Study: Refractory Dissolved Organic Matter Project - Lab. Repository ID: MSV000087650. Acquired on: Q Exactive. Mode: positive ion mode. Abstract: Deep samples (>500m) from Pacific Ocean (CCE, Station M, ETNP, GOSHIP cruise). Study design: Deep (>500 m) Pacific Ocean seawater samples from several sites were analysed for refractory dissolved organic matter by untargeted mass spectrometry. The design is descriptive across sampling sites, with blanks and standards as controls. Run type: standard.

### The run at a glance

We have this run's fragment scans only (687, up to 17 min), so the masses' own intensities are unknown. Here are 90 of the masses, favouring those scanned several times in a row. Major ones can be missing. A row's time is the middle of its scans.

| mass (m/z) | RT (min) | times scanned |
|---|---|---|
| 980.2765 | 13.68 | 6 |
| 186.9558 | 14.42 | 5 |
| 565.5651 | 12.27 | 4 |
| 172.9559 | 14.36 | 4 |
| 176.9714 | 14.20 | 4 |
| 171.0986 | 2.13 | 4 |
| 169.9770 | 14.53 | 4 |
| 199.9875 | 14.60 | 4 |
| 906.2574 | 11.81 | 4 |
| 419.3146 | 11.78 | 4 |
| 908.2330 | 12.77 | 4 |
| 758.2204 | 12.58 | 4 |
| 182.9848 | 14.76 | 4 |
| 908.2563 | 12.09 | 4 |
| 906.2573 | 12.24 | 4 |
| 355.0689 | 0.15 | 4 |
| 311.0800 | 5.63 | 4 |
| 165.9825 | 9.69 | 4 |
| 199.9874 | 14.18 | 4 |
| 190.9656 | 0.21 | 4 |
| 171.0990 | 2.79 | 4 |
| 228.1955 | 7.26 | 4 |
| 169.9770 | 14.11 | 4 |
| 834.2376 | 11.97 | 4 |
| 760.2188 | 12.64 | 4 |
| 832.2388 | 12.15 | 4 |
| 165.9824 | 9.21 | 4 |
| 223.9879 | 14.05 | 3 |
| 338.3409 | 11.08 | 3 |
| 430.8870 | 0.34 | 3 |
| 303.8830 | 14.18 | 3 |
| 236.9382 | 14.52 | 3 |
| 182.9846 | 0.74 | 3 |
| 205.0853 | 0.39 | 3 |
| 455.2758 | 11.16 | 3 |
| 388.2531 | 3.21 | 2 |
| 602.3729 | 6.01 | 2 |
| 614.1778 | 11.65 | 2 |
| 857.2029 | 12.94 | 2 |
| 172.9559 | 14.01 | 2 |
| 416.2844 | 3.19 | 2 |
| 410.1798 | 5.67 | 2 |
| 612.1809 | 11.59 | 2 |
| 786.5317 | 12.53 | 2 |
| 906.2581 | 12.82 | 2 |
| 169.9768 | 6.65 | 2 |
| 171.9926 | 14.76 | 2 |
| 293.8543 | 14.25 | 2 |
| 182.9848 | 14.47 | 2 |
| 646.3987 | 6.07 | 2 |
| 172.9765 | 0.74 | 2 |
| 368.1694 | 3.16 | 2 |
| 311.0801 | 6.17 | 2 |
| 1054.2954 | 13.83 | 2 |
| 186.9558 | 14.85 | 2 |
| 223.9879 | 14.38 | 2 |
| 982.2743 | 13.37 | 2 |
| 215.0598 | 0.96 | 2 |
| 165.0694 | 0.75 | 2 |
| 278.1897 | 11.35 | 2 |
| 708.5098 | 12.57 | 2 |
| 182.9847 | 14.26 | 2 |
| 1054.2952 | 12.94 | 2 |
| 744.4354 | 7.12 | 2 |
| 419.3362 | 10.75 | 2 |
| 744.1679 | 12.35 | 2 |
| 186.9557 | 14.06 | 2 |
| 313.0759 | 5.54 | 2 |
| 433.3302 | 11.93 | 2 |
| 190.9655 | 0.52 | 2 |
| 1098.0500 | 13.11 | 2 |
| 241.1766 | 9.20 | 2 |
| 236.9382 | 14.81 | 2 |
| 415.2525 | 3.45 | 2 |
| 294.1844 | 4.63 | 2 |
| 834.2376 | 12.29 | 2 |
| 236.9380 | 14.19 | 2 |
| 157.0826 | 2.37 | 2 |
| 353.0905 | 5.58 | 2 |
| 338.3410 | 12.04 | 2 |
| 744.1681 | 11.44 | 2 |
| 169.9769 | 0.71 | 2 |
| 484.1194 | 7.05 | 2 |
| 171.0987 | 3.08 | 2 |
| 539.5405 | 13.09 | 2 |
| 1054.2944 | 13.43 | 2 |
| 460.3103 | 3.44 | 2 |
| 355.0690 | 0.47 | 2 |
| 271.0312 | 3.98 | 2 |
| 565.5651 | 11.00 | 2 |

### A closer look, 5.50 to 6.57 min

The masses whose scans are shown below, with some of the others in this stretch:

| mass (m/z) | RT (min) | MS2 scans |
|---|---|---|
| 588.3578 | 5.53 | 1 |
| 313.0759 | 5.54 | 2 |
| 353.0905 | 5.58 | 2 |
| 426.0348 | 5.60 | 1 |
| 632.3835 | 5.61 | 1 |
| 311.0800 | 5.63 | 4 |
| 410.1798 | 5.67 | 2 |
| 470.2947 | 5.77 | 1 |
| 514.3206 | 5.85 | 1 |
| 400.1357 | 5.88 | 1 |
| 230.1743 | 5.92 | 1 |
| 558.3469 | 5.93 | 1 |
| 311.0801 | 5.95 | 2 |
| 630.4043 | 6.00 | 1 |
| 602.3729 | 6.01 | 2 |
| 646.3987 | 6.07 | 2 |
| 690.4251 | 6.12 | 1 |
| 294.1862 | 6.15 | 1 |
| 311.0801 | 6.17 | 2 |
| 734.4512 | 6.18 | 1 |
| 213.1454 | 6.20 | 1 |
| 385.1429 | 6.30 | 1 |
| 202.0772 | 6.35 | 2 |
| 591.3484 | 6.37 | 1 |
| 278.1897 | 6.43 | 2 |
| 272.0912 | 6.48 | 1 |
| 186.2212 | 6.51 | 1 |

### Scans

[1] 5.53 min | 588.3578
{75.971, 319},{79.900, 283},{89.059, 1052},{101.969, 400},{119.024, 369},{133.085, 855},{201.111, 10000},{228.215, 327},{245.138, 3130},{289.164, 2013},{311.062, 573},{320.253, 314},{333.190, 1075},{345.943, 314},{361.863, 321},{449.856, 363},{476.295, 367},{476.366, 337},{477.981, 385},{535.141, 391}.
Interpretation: Ion C26H54NO13+, likely [M+NH4]+ of C26H50O13; structure open. Estimated probability 0.94.
Chance of each structure for C26H50O13 [M+NH4]+:
- O=C(CCCCCCC(=O)OCCOCCOCCOCCOCCO)OCCOCCOCCOCCO (in silico) 19%
- not listed 81%
Fragment ions:
- 289.164 C14H25O6+
- 245.138 C12H21O5+
- 201.111 C10H17O4+
- 133.085 C6H13O3+
- 89.059 C4H9O2+

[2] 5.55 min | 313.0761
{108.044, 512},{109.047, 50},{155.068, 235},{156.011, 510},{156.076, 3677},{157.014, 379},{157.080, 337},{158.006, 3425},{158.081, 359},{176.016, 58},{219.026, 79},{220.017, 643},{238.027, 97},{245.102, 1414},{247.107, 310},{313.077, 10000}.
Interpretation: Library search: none. Candidate ion formulas, none certain: C12H14FN4O3S+, score 0.23. Low-mass fragments fit 158.081 C7H12NO3+, 156.076 C6H10N3O2+, 108.044 C6H6NO+.

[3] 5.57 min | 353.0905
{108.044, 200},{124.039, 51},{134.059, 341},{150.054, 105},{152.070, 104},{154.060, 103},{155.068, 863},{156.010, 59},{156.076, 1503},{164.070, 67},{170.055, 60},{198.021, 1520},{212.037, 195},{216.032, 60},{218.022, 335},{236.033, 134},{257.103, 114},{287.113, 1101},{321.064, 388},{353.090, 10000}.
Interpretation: N4-Acetylsulfadimethoxine, C14H16N4O5S, [M+H]+, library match (level 2). SMILES COc1cc(OC)nc(NS(=O)(=O)c2ccc(NC(C)=O)cc2)n1.
Fragment ions:
- 353.090 C14H17N4O5S+ precursor
- 321.064 C13H13N4O4S+ (CH4O lost)
- 287.113 C14H15N4O3+ (H2O2S lost)
- 257.103 C13H13N4O2+ (CH4O3S lost)
- 218.022 C6H8N3O4S+ (C8H9NO lost)
- 212.037 C9H10NO3S+ (C5H7N3O2 lost)
- 198.021 C8H8NO3S+ (C6H9N3O2 lost)
- 164.070 C9H10NO2+ (C5H7N3O3S lost)
- 156.076 C6H10N3O2+ (C8H7NO3S lost)
- 155.068 C6H9N3O2+•
- 154.060 C6H8N3O2+ (C8H9NO3S lost)
- 150.054 C8H8NO2+
- 134.059 C8H8NO+
- 108.044 C6H6NO+

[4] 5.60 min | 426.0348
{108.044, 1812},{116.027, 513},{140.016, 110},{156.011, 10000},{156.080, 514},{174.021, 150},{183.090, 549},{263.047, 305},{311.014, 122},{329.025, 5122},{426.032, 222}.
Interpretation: Ion C15H16N5O4S3+, likely [M+H]+ of C15H15N5O4S3; structure open. Estimated probability 1.00.
Chance of each structure for C15H15N5O4S3 [M+H]+:
- Cc1nnc(NS(=O)(=O)c2ccc(NS(=O)(=O)c3ccc(N)cc3)cc2)s1 (in silico) 22%
- not listed 78%
Fragment ions:
- 426.032 C15H16N5O4S3+ precursor
- 156.080 C11H10N+
- 156.011 C6H6NO2S+
- 116.027 C3H6N3S+
- 108.044 C6H6NO+

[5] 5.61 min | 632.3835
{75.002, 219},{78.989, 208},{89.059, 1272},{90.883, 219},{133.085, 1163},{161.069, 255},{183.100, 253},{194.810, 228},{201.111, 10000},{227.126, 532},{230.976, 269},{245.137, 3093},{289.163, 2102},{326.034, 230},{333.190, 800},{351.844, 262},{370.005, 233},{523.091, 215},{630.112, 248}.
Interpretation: Ion C28H58NO14+, likely [M+NH4]+ of C28H54O14; structure open. Estimated probability 0.96.
Chance of each structure for C28H54O14 [M+NH4]+:
- O=C(CCCCCCC(=O)OCCOCCOCCOCCOCCO)OCCOCCOCCOCCOCCO (in silico) 13%
- O=C(O)CCCCCCC(=O)OCCOCCOCCOCCOCCOCCOCCOCCOCCOCCO (in silico) 6%
- not listed 81%
Fragment ions:
- 333.190 C16H29O7+
- 289.163 C14H25O6+
- 245.137 C12H21O5+
- 201.111 C10H17O4+
- 133.085 C6H13O3+
- 89.059 C4H9O2+

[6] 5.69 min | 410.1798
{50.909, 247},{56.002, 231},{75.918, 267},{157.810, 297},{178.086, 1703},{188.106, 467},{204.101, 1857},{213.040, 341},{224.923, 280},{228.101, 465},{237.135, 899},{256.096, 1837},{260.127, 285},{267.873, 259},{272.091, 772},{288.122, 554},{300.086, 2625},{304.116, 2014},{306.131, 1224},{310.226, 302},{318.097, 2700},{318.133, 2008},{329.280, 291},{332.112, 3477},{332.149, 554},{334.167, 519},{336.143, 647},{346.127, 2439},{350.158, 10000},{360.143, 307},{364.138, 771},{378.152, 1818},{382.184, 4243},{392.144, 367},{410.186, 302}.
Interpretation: Ion C20H28NO8+, likely [M+H]+ of C20H27NO8; structure open. Estimated probability 0.82.
Fragment ions:
- 382.184 C19H28NO7+ (CO lost)
- 378.152 C19H24NO7+ (CH4O lost)
- 364.138 C18H22NO7+ (C2H6O lost)
- 350.158 C18H24NO6+ (C2H4O2 lost)
- 346.127 C18H20NO6+
- 336.143 C17H22NO6+ (C3H6O2 lost)
- 332.112 C17H18NO6+
- 318.133 C17H20NO5+ (C3H8O3 lost)
- 306.131 C16H20NO5+ (C4H8O3 lost)
- 304.116 C16H18NO5+ (C4H10O3 lost)
- 288.122 C16H18NO4+ (C4H10O4 lost)
- 228.101 C14H14NO2+ (C6H14O6 lost)
- 204.101 C12H14NO2+
- 188.106 C12H14NO+
- 178.086 C10H12NO2+

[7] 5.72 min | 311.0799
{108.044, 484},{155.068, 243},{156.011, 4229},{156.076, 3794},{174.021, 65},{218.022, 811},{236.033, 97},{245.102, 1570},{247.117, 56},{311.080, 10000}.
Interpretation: Level 2: Sulfadimethoxine | C12H14N4O4S | [M+H]+ | COc1cc(NS(=O)(=O)c2ccc(N)cc2)nc(OC)n1 Regioisomers cannot be ruled out by MS2.
Fragment ions:
- 311.080 C12H15N4O4S+ precursor
- 247.117 C12H15N4O2+ (O2S lost)
- 245.102 C12H13N4O2+ (H2O2S lost)
- 218.022 C6H8N3O4S+ (C6H7N lost)
- 156.076 C6H10N3O2+ (C6H5NO2S lost)
- 156.011 C6H6NO2S+ (C6H9N3O2 lost)
- 108.044 C6H6NO+

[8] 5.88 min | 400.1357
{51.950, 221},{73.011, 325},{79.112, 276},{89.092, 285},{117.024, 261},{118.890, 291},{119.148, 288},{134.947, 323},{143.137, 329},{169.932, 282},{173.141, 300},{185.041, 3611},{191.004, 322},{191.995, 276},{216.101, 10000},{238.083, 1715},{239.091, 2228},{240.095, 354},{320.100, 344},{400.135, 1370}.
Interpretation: Ion C19H23NNaO7+, likely [M+Na]+ of C19H23NO7; structure open. Estimated probability 0.82.
Fragment ions:
- 400.135 C19H23NNaO7+ precursor
- 239.091 C12H15O5+ (C7H8NNaO2 lost)
- 238.083 C13H13NNaO2+ (C6H10O5 lost)
- 216.101 C13H14NO2+ (C6H9NaO5 lost)
- 185.041 C6H10NaO5+

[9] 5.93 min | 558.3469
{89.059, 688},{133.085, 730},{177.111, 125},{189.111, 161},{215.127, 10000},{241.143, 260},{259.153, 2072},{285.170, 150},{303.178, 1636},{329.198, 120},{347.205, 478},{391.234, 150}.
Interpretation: Ion C25H52NO12+, likely [M+NH4]+ of C25H48O12; structure open. Estimated probability 0.98.
Chance of each structure for C25H48O12 [M+NH4]+:
- O=C(O)CCCCCCCC(=O)OCCOCCOCCOCCOCCOCCOCCOCCO (in silico) 13%
- O=C(CCCCCCCC(=O)OCCOCCOCCOCCO)OCCOCCOCCOCCO (in silico) 9%
- not listed 78%
Fragment ions:
- 303.178 C15H27O6+
- 259.153 C13H23O5+
- 215.127 C11H19O4+
- 133.085 C6H13O3+
- 89.059 C4H9O2+

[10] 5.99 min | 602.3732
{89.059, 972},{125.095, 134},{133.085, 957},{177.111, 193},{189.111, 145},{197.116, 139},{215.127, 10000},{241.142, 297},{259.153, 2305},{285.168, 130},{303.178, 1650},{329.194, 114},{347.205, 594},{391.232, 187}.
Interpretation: Ion C27H56NO13+, likely [M+NH4]+ of C27H52O13; structure open. Estimated probability 0.98.
Chance of each structure for C27H52O13 [M+NH4]+:
- O=C(O)CCCCCCCC(=O)OCCOCCOCCOCCOCCOCCOCCOCCOCCO (in silico) 15%
- O=C(CCCCCCCC(=O)OCCOCCOCCOCCOCCO)OCCOCCOCCOCCO (in silico) 7%
- not listed 78%
Fragment ions:
- 303.178 C15H27O6+
- 259.153 C13H23O5+
- 215.127 C11H19O4+
- 133.085 C6H13O3+
- 89.059 C4H9O2+

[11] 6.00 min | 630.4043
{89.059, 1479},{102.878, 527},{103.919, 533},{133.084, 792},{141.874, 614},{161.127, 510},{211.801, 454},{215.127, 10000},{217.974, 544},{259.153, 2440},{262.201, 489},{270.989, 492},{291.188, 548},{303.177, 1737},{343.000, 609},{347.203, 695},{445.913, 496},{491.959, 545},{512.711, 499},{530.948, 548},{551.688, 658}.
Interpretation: Best ion formula, uncertain: C29H60NO13+. This spectrum alone may not be enough to confirm it. Estimated probability 0.62.
Fragment ions:
- 259.153 C13H23O5+
- 215.127 C11H19O4+
- 89.059 C4H9O2+

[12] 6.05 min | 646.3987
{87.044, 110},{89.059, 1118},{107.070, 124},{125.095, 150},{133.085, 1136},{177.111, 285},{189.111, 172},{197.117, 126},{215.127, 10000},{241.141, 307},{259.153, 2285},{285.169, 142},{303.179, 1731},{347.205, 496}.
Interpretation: Ion C29H60NO14+, likely [M+NH4]+ of C29H56O14; structure open. Estimated probability 0.99.
Chance of each structure for C29H56O14 [M+NH4]+:
- O=C(O)CCCCCCCC(=O)OCCOCCOCCOCCOCCOCCOCCOCCOCCOCCO (in silico) 16%
- not listed 84%
Fragment ions:
- 347.205 C17H31O7+
- 303.179 C15H27O6+
- 259.153 C13H23O5+
- 215.127 C11H19O4+
- 133.085 C6H13O3+
- 89.059 C4H9O2+

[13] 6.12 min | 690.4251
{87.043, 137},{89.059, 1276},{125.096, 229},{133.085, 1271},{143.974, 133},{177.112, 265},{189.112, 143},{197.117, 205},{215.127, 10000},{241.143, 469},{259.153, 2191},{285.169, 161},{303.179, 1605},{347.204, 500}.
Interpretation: Ion C31H64NO15+, likely [M+NH4]+ of C31H60O15; structure open. Estimated probability 0.99.
Chance of each structure for C31H60O15 [M+NH4]+:
- O=C(O)CCCCCCCC(=O)OCCOCCOCCOCCOCCOCCOCCOCCOCCOCCOCCO (in silico) 20%
- not listed 80%
Fragment ions:
- 347.204 C17H31O7+
- 303.179 C15H27O6+
- 259.153 C13H23O5+
- 241.143 C13H21O4+
- 215.127 C11H19O4+
- 133.085 C6H13O3+
- 89.059 C4H9O2+

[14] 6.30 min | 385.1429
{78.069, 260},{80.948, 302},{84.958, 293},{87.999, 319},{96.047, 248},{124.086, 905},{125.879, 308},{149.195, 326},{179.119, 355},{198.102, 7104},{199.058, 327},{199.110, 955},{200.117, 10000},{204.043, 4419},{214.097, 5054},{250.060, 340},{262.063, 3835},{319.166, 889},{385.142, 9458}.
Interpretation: Ion C18H21N6O2S+, likely [M+H]+ of C18H20N6O2S; structure open. Estimated probability 0.97. Class: Benzene and substituted derivatives.
Chance of each structure for C18H20N6O2S [M+H]+:
- Cc1cc(C)nc(Nc2ccc(S(=O)(=O)Nc3nc(C)cc(C)n3)cc2)n1 (in silico) 23%
- not listed 77%
Fragment ions:
- 385.142 C18H21N6O2S+ precursor
- 319.166 C18H19N6+ (H2O2S lost)
- 262.063 C12H12N3O2S+ (C6H9N3 lost)
- 214.097 C12H12N3O+ (C6H9N3OS lost)
- 200.117 C12H14N3+ (C6H7N3O2S lost)
- 124.086 C6H10N3+

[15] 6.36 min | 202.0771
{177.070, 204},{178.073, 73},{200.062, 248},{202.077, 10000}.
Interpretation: Probably not a sample metabolite as such: calcium adduct ion, CaC10H14N2+. Estimated probability 0.77.

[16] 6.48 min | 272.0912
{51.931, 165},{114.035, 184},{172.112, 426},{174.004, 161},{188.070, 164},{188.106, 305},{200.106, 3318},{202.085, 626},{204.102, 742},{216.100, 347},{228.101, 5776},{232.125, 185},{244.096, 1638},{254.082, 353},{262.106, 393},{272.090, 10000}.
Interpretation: The ion is C15H14NO4+. Estimated probability 0.99.
Fragment ions:
- 272.090 C15H14NO4+ precursor
- 244.096 C14H14NO3+ (CO lost)
- 228.101 C14H14NO2+ (CO2 lost)
- 216.100 C13H14NO2+ (C2O2 lost)
- 202.085 C12H12NO2+ (C3H2O2 lost)
- 200.106 C13H14NO+ (C2O3 lost)
- 188.106 C12H14NO+ (C3O3 lost)
- 172.112 C12H14N+ (C3O4 lost)

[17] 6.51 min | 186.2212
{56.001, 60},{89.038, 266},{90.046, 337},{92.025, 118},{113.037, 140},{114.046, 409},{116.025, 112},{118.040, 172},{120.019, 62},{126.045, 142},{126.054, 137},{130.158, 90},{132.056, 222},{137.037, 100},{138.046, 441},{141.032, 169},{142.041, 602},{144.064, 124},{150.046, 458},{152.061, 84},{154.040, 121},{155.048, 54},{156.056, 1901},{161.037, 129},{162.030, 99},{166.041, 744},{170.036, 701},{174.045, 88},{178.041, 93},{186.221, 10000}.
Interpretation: Best ion formula, uncertain: C12H28N+. This spectrum alone may not be enough to confirm it.

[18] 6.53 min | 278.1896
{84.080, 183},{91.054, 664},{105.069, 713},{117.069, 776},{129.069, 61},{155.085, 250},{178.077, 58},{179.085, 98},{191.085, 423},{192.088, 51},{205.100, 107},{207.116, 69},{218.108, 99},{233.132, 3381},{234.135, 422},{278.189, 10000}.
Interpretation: Amitriptyline, C20H23N, [M+H]+, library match (level 2). SMILES CN(C)CCC=C1c2ccccc2CCc2ccccc21.
Fragment ions:
- 278.189 C20H24N+ precursor
- 233.132 C18H17+ (C2H7N lost)
- 205.100 C16H13+ (C4H11N lost)
- 191.085 C15H11+ (C5H13N lost)
- 179.085 C14H11+ (C6H13N lost)
- 155.085 C12H11+ (C8H13N lost)
- 117.069 C9H9+ (C11H15N lost)
- 105.069 C8H9+ (C12H15N lost)
- 91.054 C7H7+ benzyl/tropylium
- 84.080 C5H10N+ (C15H14 lost)

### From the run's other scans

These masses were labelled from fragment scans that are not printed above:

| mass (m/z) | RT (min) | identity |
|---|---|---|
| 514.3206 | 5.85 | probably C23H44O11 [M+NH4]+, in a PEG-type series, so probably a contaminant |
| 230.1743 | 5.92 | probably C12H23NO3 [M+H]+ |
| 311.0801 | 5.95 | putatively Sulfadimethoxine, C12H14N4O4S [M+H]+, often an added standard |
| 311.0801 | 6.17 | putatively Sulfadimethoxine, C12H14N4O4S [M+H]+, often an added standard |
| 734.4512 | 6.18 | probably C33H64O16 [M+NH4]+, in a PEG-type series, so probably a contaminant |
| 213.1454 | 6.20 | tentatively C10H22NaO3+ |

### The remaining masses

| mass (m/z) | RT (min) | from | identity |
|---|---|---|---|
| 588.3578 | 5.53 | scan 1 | probably C26H50O13 [M+NH4]+ |
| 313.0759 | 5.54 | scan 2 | not assigned |
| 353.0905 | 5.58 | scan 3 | putatively N4-Acetylsulfadimethoxine, C14H16N4O5S [M+H]+ |
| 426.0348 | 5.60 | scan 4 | probably C15H15N5O4S3 [M+H]+ |
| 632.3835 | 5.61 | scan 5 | probably C28H54O14 [M+NH4]+ |
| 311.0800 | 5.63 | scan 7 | putatively Sulfadimethoxine, C12H14N4O4S [M+H]+, often an added standard |
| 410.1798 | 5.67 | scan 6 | probably C20H27NO8 [M+H]+ |
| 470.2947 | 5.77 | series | likely a PEG-type polymer or detergent, in a series 44.026 Da apart in neutral mass |
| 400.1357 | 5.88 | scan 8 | probably C19H23NO7 [M+Na]+ |
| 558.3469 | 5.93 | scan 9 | probably C25H48O12 [M+NH4]+, in a PEG-type series, so probably a contaminant |
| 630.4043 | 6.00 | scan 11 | tentatively C29H60NO13+ |
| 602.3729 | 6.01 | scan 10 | probably C27H52O13 [M+NH4]+, in a PEG-type series, so probably a contaminant |
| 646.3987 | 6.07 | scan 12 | probably C29H56O14 [M+NH4]+, in a PEG-type series, so probably a contaminant |
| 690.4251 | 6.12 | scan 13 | probably C31H60O15 [M+NH4]+, in a PEG-type series, so probably a contaminant |
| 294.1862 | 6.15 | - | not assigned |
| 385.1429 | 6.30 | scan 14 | probably C18H20N6O2S [M+H]+ |
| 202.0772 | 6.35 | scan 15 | probably a calcium adduct ion |
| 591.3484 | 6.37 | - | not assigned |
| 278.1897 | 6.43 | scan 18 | putatively Amitriptyline, C20H23N [M+H]+ |
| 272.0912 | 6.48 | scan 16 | C15H14NO4+ |
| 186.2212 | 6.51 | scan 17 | tentatively C12H28N+ |